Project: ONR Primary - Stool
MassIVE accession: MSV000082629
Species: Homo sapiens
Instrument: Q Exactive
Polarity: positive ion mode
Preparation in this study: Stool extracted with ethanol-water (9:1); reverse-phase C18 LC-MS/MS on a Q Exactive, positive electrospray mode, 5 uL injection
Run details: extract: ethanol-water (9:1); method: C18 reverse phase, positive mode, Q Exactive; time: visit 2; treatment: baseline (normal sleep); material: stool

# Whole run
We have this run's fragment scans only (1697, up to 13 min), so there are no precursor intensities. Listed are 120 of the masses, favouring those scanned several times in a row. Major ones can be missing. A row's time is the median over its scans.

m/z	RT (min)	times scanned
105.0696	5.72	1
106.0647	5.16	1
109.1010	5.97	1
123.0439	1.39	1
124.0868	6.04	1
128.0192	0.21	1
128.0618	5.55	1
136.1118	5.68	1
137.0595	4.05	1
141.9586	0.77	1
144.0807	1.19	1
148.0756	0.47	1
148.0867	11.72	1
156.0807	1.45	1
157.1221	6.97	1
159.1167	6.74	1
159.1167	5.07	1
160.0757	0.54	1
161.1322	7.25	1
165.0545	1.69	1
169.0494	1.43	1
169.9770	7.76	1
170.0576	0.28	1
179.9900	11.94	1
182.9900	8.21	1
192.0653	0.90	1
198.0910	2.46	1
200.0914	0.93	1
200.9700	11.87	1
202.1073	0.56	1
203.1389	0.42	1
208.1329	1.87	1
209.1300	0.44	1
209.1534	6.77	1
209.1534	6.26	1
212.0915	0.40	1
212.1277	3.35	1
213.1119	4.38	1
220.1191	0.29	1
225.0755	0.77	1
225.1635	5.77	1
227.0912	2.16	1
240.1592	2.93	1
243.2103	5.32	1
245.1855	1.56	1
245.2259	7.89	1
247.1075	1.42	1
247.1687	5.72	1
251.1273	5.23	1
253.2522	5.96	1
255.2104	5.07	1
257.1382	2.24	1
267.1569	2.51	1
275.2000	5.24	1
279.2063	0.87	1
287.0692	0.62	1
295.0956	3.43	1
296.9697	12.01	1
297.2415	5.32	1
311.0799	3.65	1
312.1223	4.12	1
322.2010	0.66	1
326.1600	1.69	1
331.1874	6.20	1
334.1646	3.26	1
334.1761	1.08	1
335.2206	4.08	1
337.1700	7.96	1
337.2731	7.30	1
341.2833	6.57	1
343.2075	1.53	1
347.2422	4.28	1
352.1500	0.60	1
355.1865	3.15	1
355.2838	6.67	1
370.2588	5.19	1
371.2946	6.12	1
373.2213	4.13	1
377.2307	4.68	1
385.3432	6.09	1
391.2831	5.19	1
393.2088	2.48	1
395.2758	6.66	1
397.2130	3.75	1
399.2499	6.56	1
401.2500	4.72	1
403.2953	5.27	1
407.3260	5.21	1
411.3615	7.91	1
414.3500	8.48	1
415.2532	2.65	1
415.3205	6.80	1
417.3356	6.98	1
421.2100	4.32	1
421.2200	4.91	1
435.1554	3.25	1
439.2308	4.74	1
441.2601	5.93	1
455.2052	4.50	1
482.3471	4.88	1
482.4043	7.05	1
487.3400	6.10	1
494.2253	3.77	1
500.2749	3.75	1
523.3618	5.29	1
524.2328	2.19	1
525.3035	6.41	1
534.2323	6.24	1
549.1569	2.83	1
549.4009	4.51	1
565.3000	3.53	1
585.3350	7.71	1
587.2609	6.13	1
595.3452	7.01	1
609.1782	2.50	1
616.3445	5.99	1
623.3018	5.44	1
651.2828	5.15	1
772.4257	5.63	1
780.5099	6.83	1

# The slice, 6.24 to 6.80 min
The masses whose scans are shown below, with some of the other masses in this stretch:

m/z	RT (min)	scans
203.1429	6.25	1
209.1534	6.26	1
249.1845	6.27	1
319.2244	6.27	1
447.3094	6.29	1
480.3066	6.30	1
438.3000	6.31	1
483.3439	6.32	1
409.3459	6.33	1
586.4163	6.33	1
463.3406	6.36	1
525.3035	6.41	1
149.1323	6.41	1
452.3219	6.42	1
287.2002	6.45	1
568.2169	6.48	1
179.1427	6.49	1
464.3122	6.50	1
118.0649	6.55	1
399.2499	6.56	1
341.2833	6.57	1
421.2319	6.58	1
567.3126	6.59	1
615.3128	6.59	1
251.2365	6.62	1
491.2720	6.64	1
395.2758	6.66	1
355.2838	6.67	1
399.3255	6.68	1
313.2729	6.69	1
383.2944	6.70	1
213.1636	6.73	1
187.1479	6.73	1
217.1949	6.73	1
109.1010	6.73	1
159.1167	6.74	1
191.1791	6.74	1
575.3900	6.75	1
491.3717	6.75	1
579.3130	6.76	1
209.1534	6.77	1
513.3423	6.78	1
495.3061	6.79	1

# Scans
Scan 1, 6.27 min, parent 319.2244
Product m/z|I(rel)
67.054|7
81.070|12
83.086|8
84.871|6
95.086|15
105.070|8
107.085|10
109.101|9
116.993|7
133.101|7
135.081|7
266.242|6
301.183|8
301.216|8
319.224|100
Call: Ion formula C18H32NaO3+; adduct and structure open. This ion alone may not settle the call. Confidence 0.90.
Peak assignments: 319.224 = C18H32NaO3+ (precursor) | 135.081 = C9H11O+ | 133.101 = C10H13+ | 109.101 = C8H13+ | 107.085 = C8H11+ | 105.070 = C8H9+ | 95.086 = C7H11+ | 83.086 = C6H11+ | 81.070 = C6H9+ | 67.054 = C5H7+

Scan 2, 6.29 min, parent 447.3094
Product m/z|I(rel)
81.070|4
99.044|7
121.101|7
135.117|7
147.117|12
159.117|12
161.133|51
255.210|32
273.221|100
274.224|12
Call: Ion formula C27H43O5+; adduct and structure open. Confidence 1.00.
Peak assignments: 273.221 = C19H29O+ | 255.210 = C19H27+ | 161.133 = C12H17+ | 159.117 = C12H15+ | 147.117 = C11H15+ | 135.117 = C10H15+ | 121.101 = C9H13+ | 99.044 = C5H7O2+ | 81.070 = C6H9+

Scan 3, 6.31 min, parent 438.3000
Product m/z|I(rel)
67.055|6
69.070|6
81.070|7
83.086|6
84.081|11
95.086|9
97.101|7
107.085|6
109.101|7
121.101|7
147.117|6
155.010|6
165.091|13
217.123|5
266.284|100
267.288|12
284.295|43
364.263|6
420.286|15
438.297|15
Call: Formula C28H39NO3 ([M+H]+), rings plus double bonds: 10. No structure assigned.
Peak assignments: 438.297 = C28H40NO3+ (precursor) | 364.263 = C25H34NO+ | 217.123 = C14H17O2+ | 165.091 = C10H13O2+ | 147.117 = C11H15+ | 121.101 = C9H13+ | 109.101 = C8H13+ | 107.085 = C8H11+ | 97.101 = C7H13+ | 95.086 = C7H11+ | 84.081 = C5H10N+ | 83.086 = C6H11+ | 81.070 = C6H9+ | 69.070 = C5H9+ | 67.055 = C5H7+

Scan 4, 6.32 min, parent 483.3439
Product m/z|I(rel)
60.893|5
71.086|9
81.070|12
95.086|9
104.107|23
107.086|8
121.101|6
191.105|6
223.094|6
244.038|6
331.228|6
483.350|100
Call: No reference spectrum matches. Formula: undetermined. Small ions: 121.101 C9H13+, 107.086 C8H11+, 104.107 C5H14NO+, 95.086 C7H11+, 81.070 C6H9+, 71.086 C5H11+. Commonly read as 104.107 (choline), though other structures fit.

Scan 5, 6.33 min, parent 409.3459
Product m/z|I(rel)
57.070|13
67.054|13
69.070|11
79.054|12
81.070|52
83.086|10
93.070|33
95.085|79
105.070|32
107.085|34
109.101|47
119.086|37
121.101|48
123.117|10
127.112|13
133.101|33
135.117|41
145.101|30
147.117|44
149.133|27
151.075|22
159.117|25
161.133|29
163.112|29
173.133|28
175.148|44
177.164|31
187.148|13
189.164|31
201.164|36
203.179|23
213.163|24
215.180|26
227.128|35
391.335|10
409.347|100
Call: Ion formula C29H45O+; adduct and structure open. Confidence 1.00.
Peak assignments: 409.347 = C29H45O+ (precursor) | 391.335 = C29H43+ | 215.180 = C16H23+ | 213.163 = C16H21+ | 203.179 = C15H23+ | 201.164 = C15H21+ | 189.164 = C14H21+ | 187.148 = C14H19+ | 177.164 = C13H21+ | 175.148 = C13H19+ | 173.133 = C13H17+ | 163.112 = C11H15O+ | 161.133 = C12H17+ | 159.117 = C12H15+ | 149.133 = C11H17+ | 147.117 = C11H15+ | 145.101 = C11H13+ | 135.117 = C10H15+ | 133.101 = C10H13+ | 127.112 = C8H15O+ | 123.117 = C9H15+ | 121.101 = C9H13+ | 119.086 = C9H11+ | 109.101 = C8H13+ | 107.085 = C8H11+ | 105.070 = C8H9+ | 95.085 = C7H11+ | 93.070 = C7H9+ | 83.086 = C6H11+ | 81.070 = C6H9+ | 79.054 = C6H7+ | 69.070 = C5H9+ | 67.054 = C5H7+ | 57.070 = C4H9+

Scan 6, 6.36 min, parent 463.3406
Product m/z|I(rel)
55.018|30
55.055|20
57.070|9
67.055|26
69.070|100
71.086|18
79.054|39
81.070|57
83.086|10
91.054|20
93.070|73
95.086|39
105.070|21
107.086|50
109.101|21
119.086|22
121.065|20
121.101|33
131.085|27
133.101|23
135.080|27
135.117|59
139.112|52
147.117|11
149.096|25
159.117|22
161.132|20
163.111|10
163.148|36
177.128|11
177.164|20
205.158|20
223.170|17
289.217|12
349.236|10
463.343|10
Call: Ion formula C28H47O5+; adduct and structure open. Confidence 0.95.
Peak assignments: 463.343 = C28H47O5+ (precursor) | 349.236 = C21H33O4+ | 289.217 = C19H29O2+ | 223.170 = C14H23O2+ | 205.158 = C14H21O+ | 177.164 = C13H21+ | 177.128 = C12H17O+ | 163.148 = C12H19+ | 163.111 = C11H15O+ | 161.132 = C12H17+ | 159.117 = C12H15+ | 149.096 = C10H13O+ | 147.117 = C11H15+ | 139.112 = C9H15O+ | 135.117 = C10H15+ | 135.080 = C9H11O+ | 133.101 = C10H13+ | 131.085 = C10H11+ | 121.101 = C9H13+ | 121.065 = C8H9O+ | 119.086 = C9H11+ | 109.101 = C8H13+ | 107.086 = C8H11+ | 105.070 = C8H9+ | 95.086 = C7H11+ | 93.070 = C7H9+ | 91.054 = C7H7+ | 83.086 = C6H11+ | 81.070 = C6H9+ | 79.054 = C6H7+ | 71.086 = C5H11+ | 69.070 = C5H9+ | 67.055 = C5H7+ | 57.070 = C4H9+ | 55.055 = C4H7+ | 55.018 = C3H3O+

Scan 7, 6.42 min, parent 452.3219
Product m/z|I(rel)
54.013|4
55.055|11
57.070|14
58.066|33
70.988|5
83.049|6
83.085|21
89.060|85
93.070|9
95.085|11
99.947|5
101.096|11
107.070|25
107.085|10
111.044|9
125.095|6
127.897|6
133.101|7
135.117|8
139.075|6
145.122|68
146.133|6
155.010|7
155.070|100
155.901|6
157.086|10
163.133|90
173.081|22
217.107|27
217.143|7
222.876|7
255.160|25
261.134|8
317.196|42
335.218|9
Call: Ion formula C22H46NO8+; adduct and structure open. Confidence 1.00.
Peak assignments: 217.143 = C11H21O4+ | 217.107 = C10H17O5+ | 173.081 = C8H13O4+ | 163.133 = C8H19O3+ | 157.086 = C8H13O3+ | 155.070 = C8H11O3+ | 145.122 = C8H17O2+ | 139.075 = C8H11O2+ | 135.117 = C10H15+ | 133.101 = C10H13+ | 111.044 = C6H7O2+ | 107.085 = C8H11+ | 107.070 = C4H11O3+ | 101.096 = C6H13O+ | 95.085 = C7H11+ | 93.070 = C7H9+ | 89.060 = C4H9O2+ | 83.085 = C6H11+ | 83.049 = C5H7O+ | 57.070 = C4H9+ | 55.055 = C4H7+

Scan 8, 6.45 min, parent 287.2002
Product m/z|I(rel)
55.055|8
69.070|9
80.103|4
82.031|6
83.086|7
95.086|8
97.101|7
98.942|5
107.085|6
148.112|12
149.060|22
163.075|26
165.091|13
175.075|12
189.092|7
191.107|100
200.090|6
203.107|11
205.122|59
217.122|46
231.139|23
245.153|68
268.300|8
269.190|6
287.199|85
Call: Ion formula C19H27O2+; adduct and structure open. Confidence 0.99.
Peak assignments: 287.199 = C19H27O2+ (precursor) | 269.190 = C19H25O+ | 245.153 = C16H21O2+ | 231.139 = C15H19O2+ | 217.122 = C14H17O2+ | 205.122 = C13H17O2+ | 203.107 = C13H15O2+ | 191.107 = C12H15O2+ | 175.075 = C11H11O2+ | 165.091 = C10H13O2+ | 163.075 = C10H11O2+ | 149.060 = C9H9O2+ | 107.085 = C8H11+ | 97.101 = C7H13+ | 95.086 = C7H11+ | 83.086 = C6H11+ | 69.070 = C5H9+ | 55.055 = C4H7+

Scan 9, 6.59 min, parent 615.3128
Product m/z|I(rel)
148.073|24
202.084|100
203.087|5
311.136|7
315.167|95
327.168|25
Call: Likely formula C33H44N4O6 ([M+Na]+, ion C33H44N4NaO6+). Confidence 0.97. Likely class: Tetrapyrroles and derivatives.
Peak assignments: 327.168 = C17H24N2NaO3+ | 202.084 = C10H13NNaO2+ | 148.073 = C7H11NNaO+
Candidates for C33H44N4O6 [M+Na]+, with the chance of each: C=CC1=C(C)C(Cc2[nH]c(CC3=C(CCC(=O)O)C(C)C(=CC4NC(=O)C(C)C4CC)N3)c(CCC(=O)O)c2C)NC1=O 0.14 | none of these 0.86

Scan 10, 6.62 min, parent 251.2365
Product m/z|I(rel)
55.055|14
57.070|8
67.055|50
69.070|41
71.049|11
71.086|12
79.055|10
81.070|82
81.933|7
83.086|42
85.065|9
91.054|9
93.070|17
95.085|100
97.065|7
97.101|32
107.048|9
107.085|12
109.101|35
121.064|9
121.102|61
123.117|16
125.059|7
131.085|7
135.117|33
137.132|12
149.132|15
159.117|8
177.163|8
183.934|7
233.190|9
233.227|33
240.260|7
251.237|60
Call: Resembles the [M+H-H2O]+ spectrum of FA 18:1 (m/z 265.2526); the precursor differs by -CH2. (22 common, 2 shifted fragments) Ion formula C17H31O+. The scaffold is a hypothesis.
Peak assignments: 251.237 = C17H31O+ (precursor) | 233.227 = C17H29+ | 177.163 = C13H21+ | 149.132 = C11H17+ | 137.132 = C10H17+ | 135.117 = C10H15+ | 123.117 = C9H15+ | 121.102 = C9H13+ | 109.101 = C8H13+ | 107.085 = C8H11+ | 97.101 = C7H13+ | 97.065 = C6H9O+ | 95.085 = C7H11+ | 93.070 = C7H9+ | 91.054 = C7H7+ | 85.065 = C5H9O+ | 83.086 = C6H11+ | 81.070 = C6H9+ | 79.055 = C6H7+ | 71.086 = C5H11+ | 71.049 = C4H7O+ | 69.070 = C5H9+ | 67.055 = C5H7+ | 57.070 = C4H9+ | 55.055 = C4H7+

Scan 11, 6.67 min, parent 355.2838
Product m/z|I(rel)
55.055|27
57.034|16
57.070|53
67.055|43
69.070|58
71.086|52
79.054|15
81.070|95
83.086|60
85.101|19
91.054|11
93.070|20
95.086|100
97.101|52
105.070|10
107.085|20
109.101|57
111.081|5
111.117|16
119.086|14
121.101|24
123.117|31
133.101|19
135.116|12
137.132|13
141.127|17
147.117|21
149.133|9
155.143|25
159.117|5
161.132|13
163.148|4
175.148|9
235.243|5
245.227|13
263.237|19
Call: [M+H]+ of C21H38O4. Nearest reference: MG 18:2; the fit is partial.
Peak assignments: 263.237 = C18H31O+ | 245.227 = C18H29+ | 175.148 = C13H19+ | 163.148 = C12H19+ | 161.132 = C12H17+ | 149.133 = C11H17+ | 147.117 = C11H15+ | 137.132 = C10H17+ | 135.116 = C10H15+ | 133.101 = C10H13+ | 123.117 = C9H15+ | 121.101 = C9H13+ | 119.086 = C9H11+ | 111.117 = C8H15+ | 111.081 = C7H11O+ | 109.101 = C8H13+ | 107.085 = C8H11+ | 105.070 = C8H9+ | 97.101 = C7H13+ | 95.086 = C7H11+ | 93.070 = C7H9+ | 91.054 = C7H7+ | 85.101 = C6H13+ | 83.086 = C6H11+ | 81.070 = C6H9+ | 79.054 = C6H7+

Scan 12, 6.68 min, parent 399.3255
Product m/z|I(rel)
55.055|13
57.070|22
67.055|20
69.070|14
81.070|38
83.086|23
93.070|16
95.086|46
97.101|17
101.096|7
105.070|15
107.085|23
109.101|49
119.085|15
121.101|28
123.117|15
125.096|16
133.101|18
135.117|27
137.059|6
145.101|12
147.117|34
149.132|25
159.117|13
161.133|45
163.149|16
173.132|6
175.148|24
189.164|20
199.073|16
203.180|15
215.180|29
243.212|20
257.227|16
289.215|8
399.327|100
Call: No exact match. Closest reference: 24(S)-hydroxycholesterol, CC(C)C(O)CCC(C)C1CCC2C3CC=C4CC(O)CCC4(C)C3CCC12C ([M+H-H2O]+ 385.3465), shifted by +13.9793 (+O -H2). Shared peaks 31, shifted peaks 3. That gives C27H43O2+. Reads as CH2 oxidized to a carbonyl. The scaffold is a hypothesis.
Peak assignments: 399.327 = C27H43O2+ (precursor) | 257.227 = C19H29+ | 215.180 = C16H23+ | 203.180 = C15H23+ | 189.164 = C14H21+ | 175.148 = C13H19+ | 173.132 = C13H17+ | 163.149 = C12H19+ | 161.133 = C12H17+ | 159.117 = C12H15+ | 149.132 = C11H17+ | 147.117 = C11H15+ | 145.101 = C11H13+ | 135.117 = C10H15+ | 133.101 = C10H13+ | 125.096 = C8H13O+ | 123.117 = C9H15+ | 121.101 = C9H13+ | 119.085 = C9H11+ | 109.101 = C8H13+ | 107.085 = C8H11+ | 105.070 = C8H9+ | 97.101 = C7H13+ | 95.086 = C7H11+ | 93.070 = C7H9+ | 83.086 = C6H11+ | 81.070 = C6H9+ | 69.070 = C5H9+ | 67.055 = C5H7+ | 57.070 = C4H9+ | 55.055 = C4H7+

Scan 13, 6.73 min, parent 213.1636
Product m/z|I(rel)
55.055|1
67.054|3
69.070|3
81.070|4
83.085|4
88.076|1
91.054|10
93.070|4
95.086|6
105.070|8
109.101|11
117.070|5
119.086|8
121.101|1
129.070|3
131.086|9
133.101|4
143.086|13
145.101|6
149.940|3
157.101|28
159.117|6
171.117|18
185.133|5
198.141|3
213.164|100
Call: Ion formula C16H21+; adduct and structure open. Possibly formed in the source. Confidence 1.00.
Peak assignments: 213.164 = C16H21+ (precursor) | 185.133 = C14H17+ | 171.117 = C13H15+ | 159.117 = C12H15+ | 157.101 = C12H13+ | 145.101 = C11H13+ | 143.086 = C11H11+ | 133.101 = C10H13+ | 131.086 = C10H11+ | 129.070 = C10H9+ | 121.101 = C9H13+ | 119.086 = C9H11+ | 117.070 = C9H9+ | 109.101 = C8H13+ | 105.070 = C8H9+ | 95.086 = C7H11+ | 93.070 = C7H9+ | 91.054 = C7H7+ | 83.085 = C6H11+ | 81.070 = C6H9+ | 69.070 = C5H9+ | 67.054 = C5H7+ | 55.055 = C4H7+

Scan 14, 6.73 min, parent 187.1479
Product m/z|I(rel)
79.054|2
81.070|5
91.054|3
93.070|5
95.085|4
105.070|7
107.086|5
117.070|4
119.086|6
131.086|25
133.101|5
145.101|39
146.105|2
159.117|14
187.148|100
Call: Ion formula C14H19+; adduct and structure open. Confidence 1.00.
Peak assignments: 187.148 = C14H19+ (precursor) | 159.117 = C12H15+ | 145.101 = C11H13+ | 133.101 = C10H13+ | 131.086 = C10H11+ | 119.086 = C9H11+ | 117.070 = C9H9+ | 107.086 = C8H11+ | 105.070 = C8H9+ | 95.085 = C7H11+ | 93.070 = C7H9+ | 91.054 = C7H7+ | 81.070 = C6H9+ | 79.054 = C6H7+

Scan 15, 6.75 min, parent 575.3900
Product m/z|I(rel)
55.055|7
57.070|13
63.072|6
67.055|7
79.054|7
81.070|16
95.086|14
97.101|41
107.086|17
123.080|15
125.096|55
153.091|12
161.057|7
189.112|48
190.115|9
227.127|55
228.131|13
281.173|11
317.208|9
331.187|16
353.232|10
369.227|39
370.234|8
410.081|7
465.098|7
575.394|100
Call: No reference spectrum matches. Formula candidates: C29H55N2O9+, score 0.30; C32H56NaO7+, score 0.12. Small ions: 153.091 C9H13O2+, 125.096 C8H13O+, 123.080 C8H11O+, 107.086 C8H11+, 97.101 C7H13+, 95.086 C7H11+, 81.070 C6H9+, 79.054 C6H7+, 67.055 C5H7+, 57.070 C4H9+, 55.055 C4H7+.

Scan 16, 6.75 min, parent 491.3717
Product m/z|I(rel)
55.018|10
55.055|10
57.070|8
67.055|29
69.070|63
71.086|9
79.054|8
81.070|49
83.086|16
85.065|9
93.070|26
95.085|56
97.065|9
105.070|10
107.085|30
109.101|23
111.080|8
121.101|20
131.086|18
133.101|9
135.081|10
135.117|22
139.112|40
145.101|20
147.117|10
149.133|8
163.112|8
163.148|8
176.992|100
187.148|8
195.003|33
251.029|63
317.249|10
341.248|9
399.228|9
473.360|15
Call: Ion formula probably C30H51O5+. Confidence 0.87.
Peak assignments: 187.148 = C14H19+ | 163.148 = C12H19+ | 163.112 = C11H15O+ | 149.133 = C11H17+ | 147.117 = C11H15+ | 145.101 = C11H13+ | 139.112 = C9H15O+ | 135.117 = C10H15+ | 135.081 = C9H11O+ | 133.101 = C10H13+ | 131.086 = C10H11+ | 121.101 = C9H13+ | 111.080 = C7H11O+ | 109.101 = C8H13+ | 107.085 = C8H11+ | 105.070 = C8H9+ | 97.065 = C6H9O+ | 95.085 = C7H11+ | 93.070 = C7H9+ | 85.065 = C5H9O+ | 83.086 = C6H11+ | 81.070 = C6H9+ | 79.054 = C6H7+ | 71.086 = C5H11+ | 69.070 = C5H9+ | 67.055 = C5H7+ | 57.070 = C4H9+ | 55.055 = C4H7+ | 55.018 = C3H3O+

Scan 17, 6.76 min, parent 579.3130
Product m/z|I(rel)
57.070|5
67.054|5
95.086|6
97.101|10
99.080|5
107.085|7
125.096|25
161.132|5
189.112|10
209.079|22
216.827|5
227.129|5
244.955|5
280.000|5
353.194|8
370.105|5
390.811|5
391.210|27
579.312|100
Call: Likely formula C29H48O10 ([M+Na]+, ion C29H48NaO10+). This ion alone may not settle the call. Confidence 0.87.
Peak assignments: 579.312 = C29H48NaO10+ (precursor) | 391.210 = C20H32NaO6+ | 353.194 = C17H30NaO6+ | 227.129 = C12H19O4+ | 209.079 = C9H14NaO4+ | 189.112 = C9H17O4+ | 161.132 = C12H17+ | 125.096 = C8H13O+ | 107.085 = C8H11+ | 99.080 = C6H11O+ | 97.101 = C7H13+ | 95.086 = C7H11+ | 67.054 = C5H7+ | 57.070 = C4H9+

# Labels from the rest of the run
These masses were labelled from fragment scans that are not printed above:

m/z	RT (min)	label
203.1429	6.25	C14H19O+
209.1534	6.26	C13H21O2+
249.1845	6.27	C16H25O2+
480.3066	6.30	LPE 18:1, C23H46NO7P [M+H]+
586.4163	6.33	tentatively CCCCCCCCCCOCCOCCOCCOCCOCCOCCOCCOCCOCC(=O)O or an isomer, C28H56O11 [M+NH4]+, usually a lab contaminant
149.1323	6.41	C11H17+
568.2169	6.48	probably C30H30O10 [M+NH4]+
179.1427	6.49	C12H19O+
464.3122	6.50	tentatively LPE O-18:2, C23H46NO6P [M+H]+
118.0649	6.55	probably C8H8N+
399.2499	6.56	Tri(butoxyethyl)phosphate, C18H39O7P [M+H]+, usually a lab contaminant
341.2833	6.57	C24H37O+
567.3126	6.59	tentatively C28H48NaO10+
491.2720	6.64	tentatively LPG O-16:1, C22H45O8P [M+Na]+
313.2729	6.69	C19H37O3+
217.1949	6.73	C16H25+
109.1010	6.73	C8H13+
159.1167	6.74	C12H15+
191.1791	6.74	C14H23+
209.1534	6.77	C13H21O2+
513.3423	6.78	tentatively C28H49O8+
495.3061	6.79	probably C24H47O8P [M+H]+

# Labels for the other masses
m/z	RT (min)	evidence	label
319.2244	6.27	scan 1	probably C18H32NaO3+
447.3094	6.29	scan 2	C27H43O5+
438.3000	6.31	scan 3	probably C28H39NO3 [M+H]+
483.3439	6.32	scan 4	unknown
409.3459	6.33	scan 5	C29H45O+
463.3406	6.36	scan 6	C28H47O5+
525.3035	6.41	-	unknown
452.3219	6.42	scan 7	C22H46NO8+
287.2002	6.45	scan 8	C19H27O2+
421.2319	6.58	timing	probably [M+Na]+ of the molecule that gives 399.2499 (Tri(butoxyethyl)phosphate), usually a lab contaminant
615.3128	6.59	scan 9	probably C33H44N4O6 [M+Na]+
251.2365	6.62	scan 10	C17H31O+
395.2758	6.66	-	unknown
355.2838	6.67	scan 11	tentatively MG 18:2 or an isomer, C21H38O4 [M+H]+
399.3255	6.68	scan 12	C27H43O2+
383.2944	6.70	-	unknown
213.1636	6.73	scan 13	C16H21+
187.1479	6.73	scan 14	C14H19+
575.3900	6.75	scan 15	unknown
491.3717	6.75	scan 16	tentatively C30H51O5+
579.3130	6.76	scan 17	probably C29H48O10 [M+Na]+

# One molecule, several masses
- At 6.56 min, 2 masses probably come from one molecule, Tri(butoxyethyl)phosphate (C18H39O7P), usually a lab contaminant: 399.2499 [M+H]+ and 421.2319 [M+Na]+.